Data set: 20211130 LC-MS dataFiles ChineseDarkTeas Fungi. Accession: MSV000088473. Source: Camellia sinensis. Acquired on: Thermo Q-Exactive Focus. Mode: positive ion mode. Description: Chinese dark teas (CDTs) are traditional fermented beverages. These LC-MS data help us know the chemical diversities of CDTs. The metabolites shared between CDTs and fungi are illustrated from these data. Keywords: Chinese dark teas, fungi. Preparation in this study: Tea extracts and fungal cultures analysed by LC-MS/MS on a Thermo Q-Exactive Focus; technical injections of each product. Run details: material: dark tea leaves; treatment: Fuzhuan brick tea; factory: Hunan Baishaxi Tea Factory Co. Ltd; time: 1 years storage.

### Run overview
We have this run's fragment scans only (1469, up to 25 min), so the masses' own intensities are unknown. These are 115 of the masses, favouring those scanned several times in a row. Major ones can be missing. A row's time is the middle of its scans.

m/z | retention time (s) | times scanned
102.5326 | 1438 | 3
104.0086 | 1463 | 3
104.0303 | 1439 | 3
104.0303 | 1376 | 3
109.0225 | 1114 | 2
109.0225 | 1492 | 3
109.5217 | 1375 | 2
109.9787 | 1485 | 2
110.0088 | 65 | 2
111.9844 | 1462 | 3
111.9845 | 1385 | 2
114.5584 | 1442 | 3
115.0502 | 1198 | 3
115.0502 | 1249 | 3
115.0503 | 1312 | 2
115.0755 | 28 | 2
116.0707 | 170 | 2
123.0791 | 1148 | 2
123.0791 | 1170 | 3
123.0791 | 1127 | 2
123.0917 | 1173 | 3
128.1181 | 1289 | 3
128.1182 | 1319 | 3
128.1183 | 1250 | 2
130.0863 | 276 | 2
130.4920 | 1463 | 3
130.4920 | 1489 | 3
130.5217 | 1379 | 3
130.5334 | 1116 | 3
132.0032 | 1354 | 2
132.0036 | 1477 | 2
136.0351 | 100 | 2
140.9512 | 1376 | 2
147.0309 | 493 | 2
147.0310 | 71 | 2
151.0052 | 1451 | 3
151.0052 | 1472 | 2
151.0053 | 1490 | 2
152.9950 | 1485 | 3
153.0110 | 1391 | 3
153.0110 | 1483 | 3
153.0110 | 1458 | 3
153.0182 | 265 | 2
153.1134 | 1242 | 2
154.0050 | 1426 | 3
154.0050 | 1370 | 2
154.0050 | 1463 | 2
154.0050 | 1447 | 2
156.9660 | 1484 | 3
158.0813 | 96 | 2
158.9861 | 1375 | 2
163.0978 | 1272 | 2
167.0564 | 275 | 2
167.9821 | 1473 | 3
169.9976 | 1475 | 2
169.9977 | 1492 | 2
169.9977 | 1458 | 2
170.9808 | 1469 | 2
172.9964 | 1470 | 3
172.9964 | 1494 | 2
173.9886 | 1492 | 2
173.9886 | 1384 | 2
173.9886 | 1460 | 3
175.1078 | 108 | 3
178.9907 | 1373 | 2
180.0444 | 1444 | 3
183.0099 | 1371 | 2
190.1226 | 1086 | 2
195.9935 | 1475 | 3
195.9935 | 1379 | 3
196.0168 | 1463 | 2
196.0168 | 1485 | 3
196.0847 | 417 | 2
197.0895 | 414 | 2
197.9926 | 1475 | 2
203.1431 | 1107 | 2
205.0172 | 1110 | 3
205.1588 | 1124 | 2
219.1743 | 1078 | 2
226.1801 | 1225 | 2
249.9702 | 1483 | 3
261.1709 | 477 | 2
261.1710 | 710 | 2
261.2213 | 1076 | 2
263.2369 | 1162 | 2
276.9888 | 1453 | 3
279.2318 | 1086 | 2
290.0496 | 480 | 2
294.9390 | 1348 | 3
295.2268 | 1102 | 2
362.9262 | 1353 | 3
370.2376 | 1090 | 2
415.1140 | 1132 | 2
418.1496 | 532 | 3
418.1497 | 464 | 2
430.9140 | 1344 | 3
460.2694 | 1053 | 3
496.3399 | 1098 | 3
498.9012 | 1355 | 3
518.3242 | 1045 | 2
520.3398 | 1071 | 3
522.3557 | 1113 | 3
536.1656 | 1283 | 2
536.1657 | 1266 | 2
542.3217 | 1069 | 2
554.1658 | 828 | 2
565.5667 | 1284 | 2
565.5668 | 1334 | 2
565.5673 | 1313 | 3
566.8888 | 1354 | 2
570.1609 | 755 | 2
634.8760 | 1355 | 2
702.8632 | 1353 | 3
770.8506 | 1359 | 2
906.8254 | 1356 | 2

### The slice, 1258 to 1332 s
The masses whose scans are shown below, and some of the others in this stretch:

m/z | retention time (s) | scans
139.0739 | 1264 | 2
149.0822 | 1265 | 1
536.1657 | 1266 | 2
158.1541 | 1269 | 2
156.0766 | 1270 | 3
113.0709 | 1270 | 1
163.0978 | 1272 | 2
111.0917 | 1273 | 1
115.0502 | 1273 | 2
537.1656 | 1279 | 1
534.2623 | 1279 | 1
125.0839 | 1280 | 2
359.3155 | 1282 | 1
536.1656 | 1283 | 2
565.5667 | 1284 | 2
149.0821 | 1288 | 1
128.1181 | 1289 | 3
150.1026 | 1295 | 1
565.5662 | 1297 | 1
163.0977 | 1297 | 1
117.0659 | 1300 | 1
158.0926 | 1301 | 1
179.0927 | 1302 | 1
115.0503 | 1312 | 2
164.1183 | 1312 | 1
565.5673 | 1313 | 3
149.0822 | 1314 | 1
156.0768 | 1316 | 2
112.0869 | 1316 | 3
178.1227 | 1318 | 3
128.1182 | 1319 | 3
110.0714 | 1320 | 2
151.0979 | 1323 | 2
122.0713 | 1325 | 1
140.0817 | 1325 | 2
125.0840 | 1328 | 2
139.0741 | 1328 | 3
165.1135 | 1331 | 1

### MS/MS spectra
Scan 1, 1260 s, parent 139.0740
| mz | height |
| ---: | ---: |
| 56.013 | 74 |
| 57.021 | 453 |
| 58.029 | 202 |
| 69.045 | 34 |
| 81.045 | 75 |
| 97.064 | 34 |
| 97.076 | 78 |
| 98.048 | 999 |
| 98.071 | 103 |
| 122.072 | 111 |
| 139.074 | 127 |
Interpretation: Fragments with one fitting formula: 122.072 C6H8N3+, 98.071 C4H8N3+, 97.076 C5H9N2+, 81.045 C4H5N2+. No confident formula. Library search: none.

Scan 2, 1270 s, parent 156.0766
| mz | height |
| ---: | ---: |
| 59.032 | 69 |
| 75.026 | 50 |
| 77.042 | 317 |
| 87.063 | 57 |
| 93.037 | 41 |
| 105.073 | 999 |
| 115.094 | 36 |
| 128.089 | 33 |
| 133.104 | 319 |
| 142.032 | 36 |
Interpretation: Ion formula probably C6H10N3O2+. Some main peaks are unassigned, so the spectrum may be mixed.

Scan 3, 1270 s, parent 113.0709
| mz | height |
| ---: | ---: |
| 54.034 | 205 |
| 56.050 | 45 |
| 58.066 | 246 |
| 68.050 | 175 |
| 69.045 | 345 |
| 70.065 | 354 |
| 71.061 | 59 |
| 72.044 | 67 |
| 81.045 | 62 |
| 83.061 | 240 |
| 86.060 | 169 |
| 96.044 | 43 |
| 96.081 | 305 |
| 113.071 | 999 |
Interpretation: C5H9N2O+; most likely C5H8N2O as [M+H]+. No structure assigned.
Peaks:
- 113.071: C5H9N2O+ precursor
- 96.044: C5H6NO+ loss of NH3
- 86.060: C4H8NO+ loss of HCN
- 83.061: C4H7N2+ loss of CH2O
- 81.045: C4H5N2+ loss of CH4O
- 72.044: C3H6NO+ loss of C2H3N
- 71.061: C3H7N2+ loss of C2H2O
- 70.065: C4H8N+ loss of HNCO
- 69.045: C3H5N2+ loss of C2H4O
- 68.050: C4H6N+ loss of CH3NO
- 58.066: C3H8N+ loss of C2HNO
- 56.050: C3H6N+ loss of C2H3NO
- 54.034: C3H4N+ loss of C2H5NO

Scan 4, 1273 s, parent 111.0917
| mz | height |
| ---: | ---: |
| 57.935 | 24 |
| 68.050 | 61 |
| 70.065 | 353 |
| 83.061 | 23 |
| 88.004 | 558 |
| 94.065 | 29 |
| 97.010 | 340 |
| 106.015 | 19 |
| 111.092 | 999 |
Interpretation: The ion is C6H11N2+.

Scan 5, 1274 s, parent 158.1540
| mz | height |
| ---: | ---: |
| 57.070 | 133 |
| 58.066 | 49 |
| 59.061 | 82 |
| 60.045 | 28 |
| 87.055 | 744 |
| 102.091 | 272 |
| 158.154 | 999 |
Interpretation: C9H20NO+; most likely C9H19NO as [M+H]+. No structure assigned.

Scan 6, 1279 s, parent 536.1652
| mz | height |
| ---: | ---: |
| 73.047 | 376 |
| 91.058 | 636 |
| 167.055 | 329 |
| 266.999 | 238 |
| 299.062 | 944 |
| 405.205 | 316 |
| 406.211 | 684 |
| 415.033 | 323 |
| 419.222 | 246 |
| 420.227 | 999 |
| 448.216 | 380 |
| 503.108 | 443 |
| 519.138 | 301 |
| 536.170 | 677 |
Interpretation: Likely siloxane background ion.

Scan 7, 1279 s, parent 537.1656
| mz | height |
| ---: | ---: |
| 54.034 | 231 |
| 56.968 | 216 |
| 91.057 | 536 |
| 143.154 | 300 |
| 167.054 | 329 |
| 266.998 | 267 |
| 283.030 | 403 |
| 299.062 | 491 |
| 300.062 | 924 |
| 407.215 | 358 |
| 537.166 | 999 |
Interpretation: Fragments with one fitting formula: 143.154 C8H19N2+, 54.034 C3H4N+. No confident formula. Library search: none.

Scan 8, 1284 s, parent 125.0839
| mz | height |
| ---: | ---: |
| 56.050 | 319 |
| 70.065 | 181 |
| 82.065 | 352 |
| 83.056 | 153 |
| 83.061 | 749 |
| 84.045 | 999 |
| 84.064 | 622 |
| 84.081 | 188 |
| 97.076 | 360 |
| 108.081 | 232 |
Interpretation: Fragments with one fitting formula: 108.081 C7H10N+, 97.076 C5H9N2+, 84.081 C5H10N+, 84.045 C4H6NO+, 83.061 C4H7N2+, 82.065 C5H8N+, 70.065 C4H8N+, 56.050 C3H6N+. No confident formula. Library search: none.

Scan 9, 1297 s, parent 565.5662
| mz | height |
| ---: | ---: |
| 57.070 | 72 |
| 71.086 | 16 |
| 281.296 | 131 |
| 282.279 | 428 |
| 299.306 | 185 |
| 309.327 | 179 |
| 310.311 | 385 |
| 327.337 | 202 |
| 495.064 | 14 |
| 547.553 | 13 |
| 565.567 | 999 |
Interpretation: Tentatively N-[2-(hexadecanoylamino)ethyl]octadecanamide, CCCCCCCCCCCCCCCCCC(=O)NCCNC(=O)CCCCCCCCCCCCCCC or a related isomer (C36H72N2O2, [M+H]+).
Peaks:
- 565.567: C36H73N2O2+ precursor
- 327.337: C20H43N2O+
- 310.311: C20H40NO+
- 309.327: C20H41N2+
- 299.306: C18H39N2O+
- 282.279: C18H36NO+
- 281.296: C18H37N2+
- 57.070: C4H9+

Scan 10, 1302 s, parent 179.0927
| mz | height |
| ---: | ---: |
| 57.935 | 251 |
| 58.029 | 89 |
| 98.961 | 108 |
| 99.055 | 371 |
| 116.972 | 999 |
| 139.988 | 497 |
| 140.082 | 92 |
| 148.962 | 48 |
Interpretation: The ion is C8H11N4O+. This scan alone may not settle the call. Some main peaks are unassigned, so the spectrum may be mixed.

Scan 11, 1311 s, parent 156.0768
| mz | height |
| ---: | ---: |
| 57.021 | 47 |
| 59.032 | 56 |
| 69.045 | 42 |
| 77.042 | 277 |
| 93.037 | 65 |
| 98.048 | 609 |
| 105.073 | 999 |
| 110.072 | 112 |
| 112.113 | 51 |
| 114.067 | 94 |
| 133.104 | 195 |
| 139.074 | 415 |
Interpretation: Ion formula probably C6H10N3O2+. This scan alone may not settle the call. Some main peaks are unassigned, so the spectrum may be mixed.

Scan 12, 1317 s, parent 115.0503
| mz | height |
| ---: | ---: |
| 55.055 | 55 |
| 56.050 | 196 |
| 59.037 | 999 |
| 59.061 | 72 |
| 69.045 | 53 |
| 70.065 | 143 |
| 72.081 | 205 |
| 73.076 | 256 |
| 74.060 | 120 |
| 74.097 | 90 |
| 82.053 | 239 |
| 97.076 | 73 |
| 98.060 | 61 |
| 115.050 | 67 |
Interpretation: Ion formula probably C4H7N2O2+.
Peaks:
- 115.050: C4H7N2O2+ precursor
- 69.045: C3H5N2+ loss of CH2O2
- 59.061: C2H7N2+ loss of C2O2
- 56.050: C3H6N+ loss of CHNO2

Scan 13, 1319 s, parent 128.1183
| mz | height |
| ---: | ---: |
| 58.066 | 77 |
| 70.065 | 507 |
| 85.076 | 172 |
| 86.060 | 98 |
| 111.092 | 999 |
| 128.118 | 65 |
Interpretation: C6H14N3+; most likely C6H13N3 as [M+H]+. No structure assigned.
Peaks:
- 128.118: C6H14N3+ precursor
- 111.092: C6H11N2+ loss of NH3
- 85.076: C4H9N2+ loss of C2H5N
- 70.065: C4H8N+ loss of C2H6N2
- 58.066: C3H8N+ loss of C3H6N2
Possible structures for C6H13N3 [M+H]+ (probability):
- 23% 2-(2-methyl-4,5-dihydroimidazol-1-yl)ethanamine, CC1=NCCN1CCN
- 6% (2-methyl-1,4,5,6-tetrahydropyrimidin-6-yl)methanamine, CC1=NCCC(CN)N1
- 4% 2,6-dimethyl-1,4,5,6-tetrahydropyrimidin-4-amine, CC1=NC(N)CC(C)N1
- 67% other

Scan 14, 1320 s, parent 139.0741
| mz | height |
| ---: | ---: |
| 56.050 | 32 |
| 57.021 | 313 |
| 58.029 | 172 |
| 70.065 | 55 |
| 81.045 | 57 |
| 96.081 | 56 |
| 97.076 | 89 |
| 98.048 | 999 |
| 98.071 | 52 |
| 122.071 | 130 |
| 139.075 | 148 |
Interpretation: Fragments with one fitting formula: 122.071 C6H8N3+, 98.071 C4H8N3+, 97.076 C5H9N2+, 81.045 C4H5N2+, 70.065 C4H8N+. No confident formula. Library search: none.

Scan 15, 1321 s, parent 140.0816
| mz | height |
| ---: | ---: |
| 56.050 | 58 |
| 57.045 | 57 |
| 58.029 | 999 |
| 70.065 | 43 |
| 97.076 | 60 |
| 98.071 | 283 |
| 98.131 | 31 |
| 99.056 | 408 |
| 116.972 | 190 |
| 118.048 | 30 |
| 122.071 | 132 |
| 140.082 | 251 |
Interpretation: The ion is C6H10N3O+.
Peaks:
- 140.082: C6H10N3O+ precursor
- 122.071: C6H8N3+ loss of H2O
- 99.056: C4H7N2O+ loss of C2H3N
- 98.071: C4H8N3+ loss of C2H2O
- 97.076: C5H9N2+ loss of HNCO
- 70.065: C4H8N+ loss of C2H2N2O
- 58.029: C2H4NO+ loss of C4H6N2
- 57.045: C2H5N2+ loss of C4H5NO
- 56.050: C3H6N+ loss of C3H4N2O

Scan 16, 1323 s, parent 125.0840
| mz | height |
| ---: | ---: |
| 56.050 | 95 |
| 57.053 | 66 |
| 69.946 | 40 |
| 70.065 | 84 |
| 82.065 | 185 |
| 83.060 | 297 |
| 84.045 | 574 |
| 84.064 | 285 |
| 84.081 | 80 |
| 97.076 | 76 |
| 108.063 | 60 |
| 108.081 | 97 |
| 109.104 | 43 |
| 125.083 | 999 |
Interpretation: Fragments with one fitting formula: 108.081 C7H10N+, 97.076 C5H9N2+, 84.081 C5H10N+, 84.045 C4H6NO+, 83.060 C4H7N2+, 82.065 C5H8N+, 70.065 C4H8N+, 56.050 C3H6N+. No confident formula. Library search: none.

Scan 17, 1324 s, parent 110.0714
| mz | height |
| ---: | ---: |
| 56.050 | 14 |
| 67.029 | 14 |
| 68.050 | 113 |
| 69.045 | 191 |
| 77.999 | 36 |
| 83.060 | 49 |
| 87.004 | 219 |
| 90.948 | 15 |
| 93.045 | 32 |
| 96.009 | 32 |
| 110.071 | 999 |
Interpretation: The ion is C5H8N3+.
Peaks:
- 110.071: C5H8N3+ precursor
- 93.045: C5H5N2+ loss of NH3
- 83.060: C4H7N2+ loss of HCN
- 69.045: C3H5N2+ loss of C2H3N
- 68.050: C4H6N+ loss of CH2N2
- 67.029: C3H3N2+ loss of C2H5N
- 56.050: C3H6N+ loss of C2H2N2

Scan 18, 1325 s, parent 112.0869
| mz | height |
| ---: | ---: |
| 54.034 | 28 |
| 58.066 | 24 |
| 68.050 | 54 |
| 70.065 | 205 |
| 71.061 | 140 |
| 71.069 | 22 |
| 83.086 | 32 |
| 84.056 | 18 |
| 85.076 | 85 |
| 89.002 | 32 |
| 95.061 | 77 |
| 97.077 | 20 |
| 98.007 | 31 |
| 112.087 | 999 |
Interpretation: The ion is C5H10N3+.
Peaks:
- 112.087: C5H10N3+ precursor
- 95.061: C5H7N2+ loss of NH3
- 85.076: C4H9N2+ loss of HCN
- 84.056: C3H6N3+ loss of C2H4
- 71.061: C3H7N2+ loss of C2H3N
- 70.065: C4H8N+ loss of CH2N2
- 68.050: C4H6N+ loss of CH4N2
- 58.066: C3H8N+ loss of C2H2N2
- 54.034: C3H4N+ loss of C2H6N2

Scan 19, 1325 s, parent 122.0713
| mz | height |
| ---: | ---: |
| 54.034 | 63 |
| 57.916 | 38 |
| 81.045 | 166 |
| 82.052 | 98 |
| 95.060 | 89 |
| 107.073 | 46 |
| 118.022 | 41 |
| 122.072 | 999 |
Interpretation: The ion is C6H8N3+.
Peaks:
- 122.072: C6H8N3+ precursor
- 95.060: C5H7N2+ loss of HCN
- 81.045: C4H5N2+ loss of C2H3N
- 54.034: C3H4N+ loss of C3H4N2

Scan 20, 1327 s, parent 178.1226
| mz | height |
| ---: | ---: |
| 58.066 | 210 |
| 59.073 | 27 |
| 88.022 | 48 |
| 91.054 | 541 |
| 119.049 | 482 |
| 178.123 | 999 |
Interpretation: The ion is C11H16NO+.
Peaks:
- 178.123: C11H16NO+ precursor
- 119.049: C8H7O+ loss of C3H9N
- 91.054: C7H7+ loss of C4H9NO
- 58.066: C3H8N+ loss of C8H8O
Possible structures for C11H16NO [M]+ (probability):
- 34% (3-formylphenyl)methyl-trimethylazanium, C[N+](C)(C)Cc1cccc(C=O)c1
- 27% (2-formylphenyl)methyl-trimethylazanium, C[N+](C)(C)Cc1ccccc1C=O
- 16% trimethyl(phenacyl)azanium, C[N+](C)(C)CC(=O)c1ccccc1
- 4% (4-formylphenyl)methyl-trimethylazanium, C[N+](C)(C)Cc1ccc(C=O)cc1
- 19% other

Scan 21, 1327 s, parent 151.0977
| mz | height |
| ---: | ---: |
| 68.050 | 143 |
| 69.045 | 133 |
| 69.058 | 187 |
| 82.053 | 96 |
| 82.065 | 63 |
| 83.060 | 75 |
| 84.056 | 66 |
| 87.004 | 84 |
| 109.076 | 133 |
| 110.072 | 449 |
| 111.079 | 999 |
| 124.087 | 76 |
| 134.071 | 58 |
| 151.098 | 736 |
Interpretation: The ion is C7H11N4+.
Peaks:
- 151.098: C7H11N4+ precursor
- 134.071: C7H8N3+ loss of NH3
- 124.087: C6H10N3+ loss of HCN
- 110.072: C5H8N3+ loss of C2H3N
- 109.076: C6H9N2+ loss of CH2N2
- 84.056: C3H6N3+ loss of C4H5N
- 83.060: C4H7N2+ loss of C3H4N2
- 82.065: C5H8N+ loss of C2H3N3
- 69.045: C3H5N2+ loss of C4H6N2
- 68.050: C4H6N+ loss of C3H5N3

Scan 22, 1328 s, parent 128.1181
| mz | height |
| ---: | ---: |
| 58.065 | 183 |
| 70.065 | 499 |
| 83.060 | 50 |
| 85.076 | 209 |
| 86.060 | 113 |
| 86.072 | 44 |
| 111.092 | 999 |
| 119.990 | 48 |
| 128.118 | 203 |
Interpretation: The ion is C6H14N3+.
Peaks:
- 128.118: C6H14N3+ precursor
- 111.092: C6H11N2+ loss of NH3
- 86.072: C3H8N3+ loss of C3H6
- 85.076: C4H9N2+ loss of C2H5N
- 83.060: C4H7N2+ loss of C2H7N
- 70.065: C4H8N+ loss of C2H6N2
- 58.065: C3H8N+ loss of C3H6N2
Possible structures for C6H13N3 [M+H]+ (probability):
- 12% (2-methyl-1,4,5,6-tetrahydropyrimidin-6-yl)methanamine, CC1=NCCC(CN)N1
- 6% 3-(3-aminopropylamino)propanenitrile, N#CCCNCCCN
- 82% other

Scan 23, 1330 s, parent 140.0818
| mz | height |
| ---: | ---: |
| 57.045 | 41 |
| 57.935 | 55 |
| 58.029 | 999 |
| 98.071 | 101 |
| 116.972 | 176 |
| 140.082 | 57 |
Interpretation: The ion is C6H10N3O+.
Peaks:
- 140.082: C6H10N3O+ precursor
- 98.071: C4H8N3+ loss of C2H2O
- 58.029: C2H4NO+ loss of C4H6N2
- 57.045: C2H5N2+ loss of C4H5NO

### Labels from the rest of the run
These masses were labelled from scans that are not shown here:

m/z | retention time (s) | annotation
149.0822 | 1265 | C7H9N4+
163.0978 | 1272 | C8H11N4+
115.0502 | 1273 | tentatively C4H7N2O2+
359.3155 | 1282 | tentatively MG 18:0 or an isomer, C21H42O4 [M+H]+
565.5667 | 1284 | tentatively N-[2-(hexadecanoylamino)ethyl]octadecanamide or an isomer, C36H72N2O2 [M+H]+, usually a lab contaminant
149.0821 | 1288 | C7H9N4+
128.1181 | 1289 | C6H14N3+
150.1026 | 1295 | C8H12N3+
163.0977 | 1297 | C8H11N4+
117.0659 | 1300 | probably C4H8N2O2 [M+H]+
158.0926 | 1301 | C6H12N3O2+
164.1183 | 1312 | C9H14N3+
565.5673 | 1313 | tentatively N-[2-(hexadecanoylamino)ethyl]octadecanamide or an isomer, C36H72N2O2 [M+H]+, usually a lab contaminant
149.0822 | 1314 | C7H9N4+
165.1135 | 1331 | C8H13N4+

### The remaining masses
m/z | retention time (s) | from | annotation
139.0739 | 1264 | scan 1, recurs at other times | not assigned (perhaps background, or a peak's tail)
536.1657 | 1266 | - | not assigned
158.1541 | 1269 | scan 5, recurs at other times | probably C9H19NO [M+H]+ (perhaps background, or a peak's tail)
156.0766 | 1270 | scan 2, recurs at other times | tentatively C6H10N3O2+ (the spectrum may be mixed) (perhaps background, or a peak's tail)
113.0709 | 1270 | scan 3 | probably C5H8N2O [M+H]+
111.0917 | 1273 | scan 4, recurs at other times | probably C6H11N2+ (perhaps background, or a peak's tail)
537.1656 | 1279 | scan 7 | not assigned
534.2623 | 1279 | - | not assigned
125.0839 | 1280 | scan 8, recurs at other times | not assigned (perhaps background, or a peak's tail)
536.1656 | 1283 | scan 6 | probably a siloxane background ion
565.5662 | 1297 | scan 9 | tentatively N-[2-(hexadecanoylamino)ethyl]octadecanamide or an isomer, C36H72N2O2 [M+H]+, usually a lab contaminant
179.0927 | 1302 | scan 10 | probably C8H11N4O+ (the spectrum may be mixed)
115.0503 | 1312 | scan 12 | tentatively C4H7N2O2+
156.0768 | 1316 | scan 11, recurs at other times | tentatively C6H10N3O2+ (the spectrum may be mixed) (perhaps background, or a peak's tail)
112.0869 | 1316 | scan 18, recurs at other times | C5H10N3+ (perhaps background, or a peak's tail)
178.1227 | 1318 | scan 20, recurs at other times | C11H16NO+ (perhaps background, or a peak's tail)
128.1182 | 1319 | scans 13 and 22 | probably C6H13N3 [M+H]+
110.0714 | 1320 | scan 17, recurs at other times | C5H8N3+ (perhaps background, or a peak's tail)
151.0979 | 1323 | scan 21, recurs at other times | C7H11N4+ (perhaps background, or a peak's tail)
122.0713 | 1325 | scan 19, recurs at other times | C6H8N3+ (perhaps background, or a peak's tail)
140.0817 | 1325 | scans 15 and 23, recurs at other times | C6H10N3O+ (perhaps background, or a peak's tail)
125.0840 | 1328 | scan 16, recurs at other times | not assigned (perhaps background, or a peak's tail)
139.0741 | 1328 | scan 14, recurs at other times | not assigned (perhaps background, or a peak's tail)